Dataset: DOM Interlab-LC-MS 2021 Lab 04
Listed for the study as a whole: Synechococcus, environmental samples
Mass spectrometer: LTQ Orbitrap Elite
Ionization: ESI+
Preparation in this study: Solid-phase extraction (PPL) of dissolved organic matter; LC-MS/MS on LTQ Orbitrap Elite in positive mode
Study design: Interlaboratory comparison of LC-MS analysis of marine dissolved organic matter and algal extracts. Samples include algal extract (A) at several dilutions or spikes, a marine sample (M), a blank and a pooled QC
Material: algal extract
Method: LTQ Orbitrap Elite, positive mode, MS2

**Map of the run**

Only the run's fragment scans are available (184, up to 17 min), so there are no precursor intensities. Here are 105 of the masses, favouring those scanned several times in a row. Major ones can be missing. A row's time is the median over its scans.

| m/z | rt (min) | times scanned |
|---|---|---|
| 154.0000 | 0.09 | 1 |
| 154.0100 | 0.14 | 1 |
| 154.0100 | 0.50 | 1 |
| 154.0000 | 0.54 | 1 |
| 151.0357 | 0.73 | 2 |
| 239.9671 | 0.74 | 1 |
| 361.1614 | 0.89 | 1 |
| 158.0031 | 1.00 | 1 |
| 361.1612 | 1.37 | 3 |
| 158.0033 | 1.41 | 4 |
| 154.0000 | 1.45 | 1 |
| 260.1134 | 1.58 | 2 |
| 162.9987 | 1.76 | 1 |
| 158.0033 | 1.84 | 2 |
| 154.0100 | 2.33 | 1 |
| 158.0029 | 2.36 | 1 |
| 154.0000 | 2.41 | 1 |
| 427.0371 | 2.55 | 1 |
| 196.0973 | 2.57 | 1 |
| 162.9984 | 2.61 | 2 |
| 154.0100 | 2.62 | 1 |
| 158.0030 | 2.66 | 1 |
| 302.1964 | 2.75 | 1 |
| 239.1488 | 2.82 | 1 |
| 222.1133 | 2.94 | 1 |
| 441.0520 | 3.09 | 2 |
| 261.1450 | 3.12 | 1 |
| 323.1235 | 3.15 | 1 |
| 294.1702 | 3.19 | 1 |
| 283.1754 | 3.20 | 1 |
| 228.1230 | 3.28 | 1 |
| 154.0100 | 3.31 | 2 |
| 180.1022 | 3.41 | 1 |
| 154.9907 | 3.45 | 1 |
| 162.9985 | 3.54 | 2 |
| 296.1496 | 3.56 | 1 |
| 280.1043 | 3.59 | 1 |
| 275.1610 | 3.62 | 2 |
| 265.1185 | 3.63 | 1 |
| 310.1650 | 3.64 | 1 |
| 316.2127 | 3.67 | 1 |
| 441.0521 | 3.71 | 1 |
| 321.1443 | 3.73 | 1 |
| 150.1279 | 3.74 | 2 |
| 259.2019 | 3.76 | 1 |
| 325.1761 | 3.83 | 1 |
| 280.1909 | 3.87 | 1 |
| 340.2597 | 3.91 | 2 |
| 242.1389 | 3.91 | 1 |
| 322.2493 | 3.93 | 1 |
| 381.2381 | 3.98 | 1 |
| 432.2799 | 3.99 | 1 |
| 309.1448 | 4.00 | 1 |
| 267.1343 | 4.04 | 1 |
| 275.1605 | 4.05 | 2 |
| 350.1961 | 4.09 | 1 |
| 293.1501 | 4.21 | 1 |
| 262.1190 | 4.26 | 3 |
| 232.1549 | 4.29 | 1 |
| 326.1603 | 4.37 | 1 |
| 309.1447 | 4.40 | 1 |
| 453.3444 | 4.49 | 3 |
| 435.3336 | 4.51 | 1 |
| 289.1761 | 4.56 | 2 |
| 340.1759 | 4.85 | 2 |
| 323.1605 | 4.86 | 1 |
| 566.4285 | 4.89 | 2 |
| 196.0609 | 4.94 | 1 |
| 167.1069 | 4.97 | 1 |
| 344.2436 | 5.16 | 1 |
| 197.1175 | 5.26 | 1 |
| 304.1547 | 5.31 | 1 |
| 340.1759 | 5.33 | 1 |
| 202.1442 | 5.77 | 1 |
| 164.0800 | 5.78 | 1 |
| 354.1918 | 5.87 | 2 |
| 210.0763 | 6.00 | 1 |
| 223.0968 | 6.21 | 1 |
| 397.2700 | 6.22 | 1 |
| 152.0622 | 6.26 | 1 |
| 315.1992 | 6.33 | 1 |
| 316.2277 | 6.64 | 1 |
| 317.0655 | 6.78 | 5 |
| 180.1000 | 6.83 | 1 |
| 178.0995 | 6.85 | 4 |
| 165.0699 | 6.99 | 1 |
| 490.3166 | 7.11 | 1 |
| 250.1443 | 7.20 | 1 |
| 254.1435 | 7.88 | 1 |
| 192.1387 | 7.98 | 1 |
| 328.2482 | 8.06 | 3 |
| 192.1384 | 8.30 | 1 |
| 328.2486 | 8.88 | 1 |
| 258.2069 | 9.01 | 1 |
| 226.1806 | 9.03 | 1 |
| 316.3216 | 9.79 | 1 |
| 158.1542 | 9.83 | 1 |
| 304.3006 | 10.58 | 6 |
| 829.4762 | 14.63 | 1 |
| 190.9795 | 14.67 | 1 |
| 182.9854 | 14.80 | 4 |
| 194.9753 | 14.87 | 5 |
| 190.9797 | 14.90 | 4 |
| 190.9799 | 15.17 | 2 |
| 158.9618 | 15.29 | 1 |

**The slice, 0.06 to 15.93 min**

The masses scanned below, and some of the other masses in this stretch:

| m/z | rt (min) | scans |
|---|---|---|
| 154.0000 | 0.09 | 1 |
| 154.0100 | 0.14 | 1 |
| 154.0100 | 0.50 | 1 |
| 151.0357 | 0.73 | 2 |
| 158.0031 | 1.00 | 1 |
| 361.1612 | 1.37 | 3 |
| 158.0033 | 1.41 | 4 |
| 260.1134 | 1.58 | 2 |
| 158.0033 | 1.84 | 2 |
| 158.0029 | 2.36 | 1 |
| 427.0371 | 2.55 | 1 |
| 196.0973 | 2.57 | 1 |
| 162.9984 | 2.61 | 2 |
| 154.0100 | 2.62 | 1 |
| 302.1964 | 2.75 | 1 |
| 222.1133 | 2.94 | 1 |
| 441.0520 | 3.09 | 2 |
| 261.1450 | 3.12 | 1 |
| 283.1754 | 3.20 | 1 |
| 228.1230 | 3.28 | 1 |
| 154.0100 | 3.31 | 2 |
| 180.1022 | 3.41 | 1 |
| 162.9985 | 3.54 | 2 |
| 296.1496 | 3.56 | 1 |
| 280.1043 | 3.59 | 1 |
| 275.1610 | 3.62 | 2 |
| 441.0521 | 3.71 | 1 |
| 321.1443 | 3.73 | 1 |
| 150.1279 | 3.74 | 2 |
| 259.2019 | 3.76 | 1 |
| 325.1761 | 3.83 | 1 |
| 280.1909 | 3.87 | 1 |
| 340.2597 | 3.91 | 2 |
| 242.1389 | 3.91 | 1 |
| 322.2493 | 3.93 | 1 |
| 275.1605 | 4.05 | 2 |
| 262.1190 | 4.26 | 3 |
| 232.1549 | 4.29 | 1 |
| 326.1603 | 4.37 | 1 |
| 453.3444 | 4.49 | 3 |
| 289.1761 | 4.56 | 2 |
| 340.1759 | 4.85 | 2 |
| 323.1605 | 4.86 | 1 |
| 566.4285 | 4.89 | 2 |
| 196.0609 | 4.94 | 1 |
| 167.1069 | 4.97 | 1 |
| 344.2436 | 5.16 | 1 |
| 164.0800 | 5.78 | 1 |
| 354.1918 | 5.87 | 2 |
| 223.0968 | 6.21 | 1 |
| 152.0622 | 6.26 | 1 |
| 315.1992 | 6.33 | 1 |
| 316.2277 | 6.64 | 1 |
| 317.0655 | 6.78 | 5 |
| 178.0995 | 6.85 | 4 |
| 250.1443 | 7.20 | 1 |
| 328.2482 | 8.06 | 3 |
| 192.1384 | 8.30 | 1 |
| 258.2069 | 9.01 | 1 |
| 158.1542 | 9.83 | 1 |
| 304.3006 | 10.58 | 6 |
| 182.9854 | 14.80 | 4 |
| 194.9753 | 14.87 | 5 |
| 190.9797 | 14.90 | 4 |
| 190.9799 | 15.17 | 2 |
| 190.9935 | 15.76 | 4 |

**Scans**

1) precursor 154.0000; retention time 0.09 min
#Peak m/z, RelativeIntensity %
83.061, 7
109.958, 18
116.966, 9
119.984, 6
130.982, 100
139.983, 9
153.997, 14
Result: Reads as inorganic or metal-containing ion.

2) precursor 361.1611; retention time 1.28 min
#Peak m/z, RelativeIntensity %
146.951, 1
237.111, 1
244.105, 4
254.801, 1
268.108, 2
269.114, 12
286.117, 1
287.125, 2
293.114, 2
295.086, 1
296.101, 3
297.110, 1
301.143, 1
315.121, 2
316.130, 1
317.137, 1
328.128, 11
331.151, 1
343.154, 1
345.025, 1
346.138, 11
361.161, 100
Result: C15H25N2O8+; most likely C15H24N2O8 as [M+H]+. No structure assigned.
Peak formulas, by exact mass:
  361.161 C15H25N2O8+ (precursor)
  346.138 C14H22N2O8+•
  331.151 C14H23N2O7+ (CH2O lost)
  328.128 C14H20N2O7+•
  315.121 C13H19N2O7+ (C2H6O lost)
  296.101 C13H16N2O6+•
  293.114 C14H17N2O5+
  287.125 C12H19N2O6+ (C3H6O2 lost)
  269.114 C12H17N2O5+ (C3H8O3 lost)

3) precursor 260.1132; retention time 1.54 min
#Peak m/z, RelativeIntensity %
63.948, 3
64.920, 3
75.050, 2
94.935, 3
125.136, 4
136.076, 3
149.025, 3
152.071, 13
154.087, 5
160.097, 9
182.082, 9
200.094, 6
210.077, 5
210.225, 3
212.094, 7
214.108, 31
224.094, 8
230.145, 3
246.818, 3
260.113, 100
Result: C11H18NO6+; most likely C11H17NO6 as [M+H]+. No structure assigned. Class: Carboxylic acids and derivatives. A better scan would help confirm this.
Peak formulas, by exact mass:
  260.113 C11H18NO6+ (precursor)
  214.108 C10H16NO4+ (CH2O2 lost)
  210.077 C10H12NO4+
  182.082 C9H12NO3+ (C2H6O3 lost)
  160.097 C7H14NO3+
  154.087 C8H12NO2+
  152.071 C8H10NO2+
  136.076 C8H10NO+

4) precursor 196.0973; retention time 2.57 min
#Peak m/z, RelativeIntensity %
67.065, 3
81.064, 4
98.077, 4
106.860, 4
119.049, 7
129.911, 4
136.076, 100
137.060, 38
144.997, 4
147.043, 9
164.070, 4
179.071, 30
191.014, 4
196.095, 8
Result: Level 2: Tyrosine methyl ester | C10H13NO3 | [M+H]+ | c1(O)ccc(CC(N)C(=O)OC)cc1.
Peak formulas, by exact mass:
  196.095 C10H14NO3+ (precursor)
  179.071 C10H11O3+ (NH3 lost)
  137.060 C8H9O2+ (C2H5NO lost)
  136.076 C8H10NO+ tyrosine immonium
  119.049 C8H7O+ (C2H7NO2 lost)

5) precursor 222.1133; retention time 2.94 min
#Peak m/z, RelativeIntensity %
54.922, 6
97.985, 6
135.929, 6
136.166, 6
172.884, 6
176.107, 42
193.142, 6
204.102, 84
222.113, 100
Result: C12H16NO3+; most likely C12H15NO3 as [M+H]+. No structure assigned.
Peak formulas, by exact mass:
  222.113 C12H16NO3+ (precursor)
  204.102 C12H14NO2+ (H2O lost)
  176.107 C11H14NO+ (CH2O2 lost)

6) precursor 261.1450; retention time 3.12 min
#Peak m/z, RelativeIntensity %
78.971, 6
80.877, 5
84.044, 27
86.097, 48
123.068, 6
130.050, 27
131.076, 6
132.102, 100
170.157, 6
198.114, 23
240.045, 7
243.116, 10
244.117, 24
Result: [M+H]+ of gamma-Glutamylleucine (C11H20N2O5); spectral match. NC(CCC(=O)NC(CC(C)C)C(=O)O)C(=O)O Stereochemistry is not determined.
Peak formulas, by exact mass:
  198.114 C10H16NO3+ (CH5NO2 lost)
  132.102 C6H14NO2+
  130.050 C5H8NO3+
  86.097 C5H12N+
  84.044 C4H6NO+

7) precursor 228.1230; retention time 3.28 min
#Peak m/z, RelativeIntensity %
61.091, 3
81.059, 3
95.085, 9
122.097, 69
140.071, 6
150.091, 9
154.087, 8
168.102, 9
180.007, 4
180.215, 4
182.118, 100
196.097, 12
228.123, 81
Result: C11H18NO4+; most likely C11H17NO4 as [M+H]+. No structure assigned. Class: Carboxylic acids and derivatives.
Ranked candidates for C11H17NO4 [M+H]+:
  C=C(C)C1CNC(C(=O)O)C1CC(=O)OC (in silico): 0.15
  something else: 0.85
Peak formulas, by exact mass:
  228.123 C11H18NO4+ (precursor)
  196.097 C10H14NO3+ (CH4O lost)
  182.118 C10H16NO2+ (CH2O2 lost)
  168.102 C9H14NO2+ (C2H4O2 lost)
  154.087 C8H12NO2+ (C3H6O2 lost)
  150.091 C9H12NO+ (C2H6O3 lost)
  140.071 C7H10NO2+ (C4H8O2 lost)
  122.097 C8H12N+
  95.085 C7H11+

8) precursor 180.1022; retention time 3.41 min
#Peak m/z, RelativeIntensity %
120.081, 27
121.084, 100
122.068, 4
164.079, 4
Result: C10H14NO2+; most likely C10H13NO2 as [M+H]+. No structure assigned. Much of the strong signal is not assigned to this ion.

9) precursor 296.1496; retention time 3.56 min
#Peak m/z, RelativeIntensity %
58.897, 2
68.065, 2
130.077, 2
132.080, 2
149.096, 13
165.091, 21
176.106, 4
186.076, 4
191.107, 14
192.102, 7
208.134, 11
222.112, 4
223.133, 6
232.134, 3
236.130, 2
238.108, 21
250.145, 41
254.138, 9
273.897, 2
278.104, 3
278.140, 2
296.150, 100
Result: C15H22NO5+; most likely C15H21NO5 as [M+H]+. No structure assigned.
Peak formulas, by exact mass:
  296.150 C15H22NO5+ (precursor)
  278.140 C15H20NO4+ (H2O lost)
  254.138 C13H20NO4+ (C2H2O lost)
  250.145 C14H20NO3+ (CH2O2 lost)
  238.108 C12H16NO4+ (C3H6O lost)
  232.134 C14H18NO2+ (CH2O2 + H2O lost)
  223.133 C13H19O3+ (C2H3NO2 lost)
  222.112 C12H16NO3+ (C3H6O2 lost)
  208.134 C12H18NO2+ (C3H4O3 lost)
  192.102 C11H14NO2+
  191.107 C12H15O2+
  186.076 C8H12NO4+
  165.091 C10H13O2+
  149.096 C10H13O+

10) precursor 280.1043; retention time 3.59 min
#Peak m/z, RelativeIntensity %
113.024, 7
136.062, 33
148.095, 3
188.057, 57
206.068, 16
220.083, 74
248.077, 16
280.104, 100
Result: C11H14N5O4+; most likely C11H13N5O4 as [M+H]+. No structure assigned.
Ranked candidates for C11H13N5O4 [M+H]+:
  COC(=O)CC(Nc1ncnc2nc[nH]c12)C(=O)OC (in silico): 0.17
  something else: 0.83
Peak formulas, by exact mass:
  280.104 C11H14N5O4+ (precursor)
  220.083 C9H10N5O2+ (C2H4O2 lost)
  206.068 C8H8N5O2+ (C3H6O2 lost)
  188.057 C8H6N5O+ (C3H8O3 lost)
  136.062 C5H6N5+
  113.024 C5H5O3+

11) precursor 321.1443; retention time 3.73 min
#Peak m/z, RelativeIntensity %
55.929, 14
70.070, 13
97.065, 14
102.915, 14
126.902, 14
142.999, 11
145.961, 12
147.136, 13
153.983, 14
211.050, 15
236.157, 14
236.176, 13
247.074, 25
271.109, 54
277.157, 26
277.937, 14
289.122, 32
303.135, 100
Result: Neutral losses: H2O to 303.135. Fragments with one fitting formula: 97.065 C6H9O+.

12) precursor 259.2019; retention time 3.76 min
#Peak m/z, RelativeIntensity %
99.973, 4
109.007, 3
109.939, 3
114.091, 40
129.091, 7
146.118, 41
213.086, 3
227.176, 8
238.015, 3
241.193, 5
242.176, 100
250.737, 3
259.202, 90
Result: C13H27N2O3+; most likely C13H26N2O3 as [M+H]+. No structure assigned.
Ranked candidates for C13H26N2O3 [M+H]+:
  methyl 6-(6-aminohexanoylamino)hexanoate, COC(=O)CCCCCNC(=O)CCCCCN (in silico): 0.21
  something else: 0.79
Peak formulas, by exact mass:
  259.202 C13H27N2O3+ (precursor)
  242.176 C13H24NO3+ (NH3 lost)
  241.193 C13H25N2O2+ (H2O lost)
  227.176 C12H23N2O2+ (CH4O lost)
  146.118 C7H16NO2+
  129.091 C7H13O2+
  114.091 C6H12NO+

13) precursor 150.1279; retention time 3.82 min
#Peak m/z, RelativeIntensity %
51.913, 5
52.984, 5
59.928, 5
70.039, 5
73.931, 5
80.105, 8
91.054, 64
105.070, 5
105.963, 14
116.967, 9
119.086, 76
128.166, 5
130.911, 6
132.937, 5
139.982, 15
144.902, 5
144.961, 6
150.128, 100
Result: Composition C10H16N+; not identified further. Class: Benzene and substituted derivatives.
Peak formulas, by exact mass:
  150.128 C10H16N+ (precursor)
  119.086 C9H11+ (CH5N lost)
  105.070 C8H9+ (C2H7N lost)
  91.054 C7H7+ (C3H9N lost)

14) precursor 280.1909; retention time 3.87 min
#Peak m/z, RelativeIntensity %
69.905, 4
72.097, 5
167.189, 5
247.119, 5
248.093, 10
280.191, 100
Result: Best ion formula, uncertain: C16H26NO3+.

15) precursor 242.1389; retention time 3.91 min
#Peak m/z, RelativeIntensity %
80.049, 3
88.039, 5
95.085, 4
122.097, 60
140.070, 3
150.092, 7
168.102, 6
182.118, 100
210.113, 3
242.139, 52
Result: Composition C12H20NO4+; not identified further. Class: Carboxylic acids and derivatives.
Peak formulas, by exact mass:
  242.139 C12H20NO4+ (precursor)
  182.118 C10H16NO2+ (C2H4O2 lost)
  168.102 C9H14NO2+ (C3H6O2 lost)
  150.092 C9H12NO+ (C3H8O3 lost)
  122.097 C8H12N+
  95.085 C7H11+
  88.039 C3H6NO2+

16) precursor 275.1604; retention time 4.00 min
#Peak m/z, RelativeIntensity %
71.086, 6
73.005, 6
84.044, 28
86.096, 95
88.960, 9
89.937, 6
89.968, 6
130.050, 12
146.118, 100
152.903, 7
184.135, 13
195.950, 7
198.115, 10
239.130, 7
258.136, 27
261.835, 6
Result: Neutral losses: C5H7NO3 to 146.118. Ranked ion formulas (unconfirmed): C12H23N2O5+, score 0.92. If right, neutral C12H22N2O5, [M+H]+. Assuming C12H23N2O5+: assigned product ions: 146.118 C7H16NO2+, 130.050 C5H8NO3+, 86.096 C5H12N+, 84.044 C4H6NO+, 71.086 C5H11+.

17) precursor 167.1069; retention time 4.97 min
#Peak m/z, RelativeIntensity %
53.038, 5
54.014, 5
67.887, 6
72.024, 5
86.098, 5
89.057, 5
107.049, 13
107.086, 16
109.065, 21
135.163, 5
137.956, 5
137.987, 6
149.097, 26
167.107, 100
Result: Neutral losses: H2O to 149.097, C2H4O2 to 107.086. Fragments with one fitting formula: 149.097 C10H13O+, 107.086 C8H11+, 107.049 C7H7O+, 53.038 C4H5+.

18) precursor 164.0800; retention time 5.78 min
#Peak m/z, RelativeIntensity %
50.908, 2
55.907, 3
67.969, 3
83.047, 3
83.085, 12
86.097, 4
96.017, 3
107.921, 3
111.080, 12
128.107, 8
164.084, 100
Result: Neutral losses: C5H8 to 96.017.

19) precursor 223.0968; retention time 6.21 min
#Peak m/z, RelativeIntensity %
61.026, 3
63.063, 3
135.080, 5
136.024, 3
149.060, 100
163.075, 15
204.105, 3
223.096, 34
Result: Best ion formula, uncertain: C12H15O4+. This spectrum alone may not be enough to confirm it.
Peak formulas, by exact mass:
  223.096 C12H15O4+ (precursor)
  163.075 C10H11O2+ (C2H4O2 lost)
  149.060 C9H9O2+ (C3H6O2 lost)
  135.080 C9H11O+ (C3H4O3 lost)

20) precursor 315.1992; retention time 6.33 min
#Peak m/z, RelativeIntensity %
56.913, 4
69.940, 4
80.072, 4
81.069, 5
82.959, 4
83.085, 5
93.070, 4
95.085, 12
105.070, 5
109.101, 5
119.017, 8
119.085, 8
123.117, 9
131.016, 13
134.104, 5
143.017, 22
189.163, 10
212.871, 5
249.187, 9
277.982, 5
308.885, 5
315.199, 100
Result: Ranked ion formulas (unconfirmed): C17H31O3S+, score 0.85. Assuming C17H31O3S+: fragments: 249.187 C16H25O2+, 189.163 C14H21+, 143.017 C6H7O2S+, 131.016 C5H7O2S+, 123.117 C9H15+, 119.017 C4H7O2S+, 109.101 C8H13+, 105.070 C8H9+, 95.085 C7H11+, 93.070 C7H9+, 83.085 C6H11+, 81.069 C6H9+.

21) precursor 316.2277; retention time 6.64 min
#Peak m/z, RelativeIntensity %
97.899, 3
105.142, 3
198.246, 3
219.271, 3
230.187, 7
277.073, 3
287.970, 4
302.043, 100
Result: Best ion formula, uncertain: C20H30NO2+. A better scan would help confirm this. Much of the strong signal is not assigned to this ion.

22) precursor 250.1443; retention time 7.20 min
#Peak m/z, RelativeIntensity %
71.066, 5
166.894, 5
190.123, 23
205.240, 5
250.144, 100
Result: Best ion formula, uncertain: C14H20NO3+.
Peak formulas, by exact mass:
  250.144 C14H20NO3+ (precursor)
  190.123 C12H16NO+ (C2H4O2 lost)

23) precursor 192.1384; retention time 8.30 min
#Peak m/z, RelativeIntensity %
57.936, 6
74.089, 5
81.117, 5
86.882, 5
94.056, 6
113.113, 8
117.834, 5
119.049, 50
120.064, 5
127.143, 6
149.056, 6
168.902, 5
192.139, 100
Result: Composition C12H18NO+; not identified further.

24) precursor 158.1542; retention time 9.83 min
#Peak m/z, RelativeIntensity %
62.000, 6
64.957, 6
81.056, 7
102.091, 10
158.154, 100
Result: C9H20NO+; most likely C9H19NO as [M+H]+. No structure assigned.

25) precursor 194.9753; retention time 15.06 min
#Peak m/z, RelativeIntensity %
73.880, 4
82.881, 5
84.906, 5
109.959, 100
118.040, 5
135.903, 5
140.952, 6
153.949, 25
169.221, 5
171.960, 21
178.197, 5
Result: Reads as inorganic or metal-containing ion.

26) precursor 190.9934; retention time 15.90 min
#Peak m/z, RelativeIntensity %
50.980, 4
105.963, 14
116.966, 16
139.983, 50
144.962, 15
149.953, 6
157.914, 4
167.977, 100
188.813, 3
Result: Reads as inorganic or metal-containing ion.

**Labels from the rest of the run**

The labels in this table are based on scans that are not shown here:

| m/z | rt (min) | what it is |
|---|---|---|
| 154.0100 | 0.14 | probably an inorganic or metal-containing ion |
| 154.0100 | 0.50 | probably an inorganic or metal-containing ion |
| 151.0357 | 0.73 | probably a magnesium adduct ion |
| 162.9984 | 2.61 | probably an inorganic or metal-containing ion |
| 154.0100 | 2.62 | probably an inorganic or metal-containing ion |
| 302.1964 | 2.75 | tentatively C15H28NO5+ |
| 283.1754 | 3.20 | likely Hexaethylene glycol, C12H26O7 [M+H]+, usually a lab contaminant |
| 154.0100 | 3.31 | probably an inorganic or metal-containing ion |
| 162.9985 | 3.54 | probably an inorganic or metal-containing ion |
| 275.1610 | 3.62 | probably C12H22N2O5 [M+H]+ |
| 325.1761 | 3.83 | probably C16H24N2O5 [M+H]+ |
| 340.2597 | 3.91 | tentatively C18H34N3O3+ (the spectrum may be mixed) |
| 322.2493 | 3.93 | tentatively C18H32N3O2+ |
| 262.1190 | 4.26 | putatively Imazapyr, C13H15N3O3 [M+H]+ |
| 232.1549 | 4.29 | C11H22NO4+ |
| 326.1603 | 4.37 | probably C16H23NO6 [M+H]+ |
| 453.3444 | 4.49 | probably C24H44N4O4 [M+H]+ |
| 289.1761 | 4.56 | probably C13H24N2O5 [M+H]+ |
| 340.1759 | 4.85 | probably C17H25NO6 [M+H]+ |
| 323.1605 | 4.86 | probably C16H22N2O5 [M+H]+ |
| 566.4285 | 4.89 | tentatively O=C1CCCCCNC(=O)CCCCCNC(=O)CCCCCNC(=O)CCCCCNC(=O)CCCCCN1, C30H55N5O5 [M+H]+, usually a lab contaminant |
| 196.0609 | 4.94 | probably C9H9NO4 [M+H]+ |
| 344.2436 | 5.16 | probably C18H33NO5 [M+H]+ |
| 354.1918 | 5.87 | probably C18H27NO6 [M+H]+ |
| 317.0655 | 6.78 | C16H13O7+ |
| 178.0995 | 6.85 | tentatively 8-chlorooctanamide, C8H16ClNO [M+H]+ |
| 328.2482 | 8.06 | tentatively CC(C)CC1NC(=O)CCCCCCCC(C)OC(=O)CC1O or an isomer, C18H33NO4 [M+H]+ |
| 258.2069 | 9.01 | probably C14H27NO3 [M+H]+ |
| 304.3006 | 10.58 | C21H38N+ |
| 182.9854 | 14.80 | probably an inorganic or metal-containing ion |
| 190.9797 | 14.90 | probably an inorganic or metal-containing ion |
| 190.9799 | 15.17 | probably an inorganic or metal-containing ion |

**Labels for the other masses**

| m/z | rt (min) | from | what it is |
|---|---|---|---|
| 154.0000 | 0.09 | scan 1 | probably an inorganic or metal-containing ion |
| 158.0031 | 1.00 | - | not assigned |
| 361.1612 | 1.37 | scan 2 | probably C15H24N2O8 [M+H]+ |
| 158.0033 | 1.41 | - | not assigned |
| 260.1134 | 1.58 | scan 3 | probably C11H17NO6 [M+H]+ |
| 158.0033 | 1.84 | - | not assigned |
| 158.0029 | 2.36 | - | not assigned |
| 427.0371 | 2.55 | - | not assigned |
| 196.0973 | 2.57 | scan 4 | putatively Tyrosine methyl ester, C10H13NO3 [M+H]+ |
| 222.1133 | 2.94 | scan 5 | probably C12H15NO3 [M+H]+ |
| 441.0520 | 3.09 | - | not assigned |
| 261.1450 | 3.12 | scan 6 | putatively gamma-Glutamylleucine or an isomer, C11H20N2O5 [M+H]+ |
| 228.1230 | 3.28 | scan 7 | probably C11H17NO4 [M+H]+ |
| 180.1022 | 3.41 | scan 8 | probably C10H13NO2 [M+H]+ (the spectrum may be mixed) |
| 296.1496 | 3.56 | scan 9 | probably C15H21NO5 [M+H]+ |
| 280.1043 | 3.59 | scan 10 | probably C11H13N5O4 [M+H]+ |
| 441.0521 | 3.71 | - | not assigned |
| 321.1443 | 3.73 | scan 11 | not assigned |
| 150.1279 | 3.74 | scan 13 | C10H16N+ |
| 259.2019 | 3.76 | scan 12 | probably C13H26N2O3 [M+H]+ |
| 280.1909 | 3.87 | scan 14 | tentatively C16H26NO3+ |
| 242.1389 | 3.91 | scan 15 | C12H20NO4+ |
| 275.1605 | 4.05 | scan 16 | not assigned |
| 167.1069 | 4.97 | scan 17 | not assigned |
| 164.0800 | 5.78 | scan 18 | not assigned |
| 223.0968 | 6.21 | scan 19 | tentatively C12H15O4+ |
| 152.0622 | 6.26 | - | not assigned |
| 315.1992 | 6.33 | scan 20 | not assigned |
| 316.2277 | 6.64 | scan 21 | tentatively C20H30NO2+ (the spectrum may be mixed) |
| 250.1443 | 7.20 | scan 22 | tentatively C14H20NO3+ |
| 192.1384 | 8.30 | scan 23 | probably C12H18NO+ |
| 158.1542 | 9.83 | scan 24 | probably C9H19NO [M+H]+ |
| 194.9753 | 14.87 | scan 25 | probably an inorganic or metal-containing ion |
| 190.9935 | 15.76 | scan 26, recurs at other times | probably an inorganic or metal-containing ion (perhaps background, or a peak's tail) |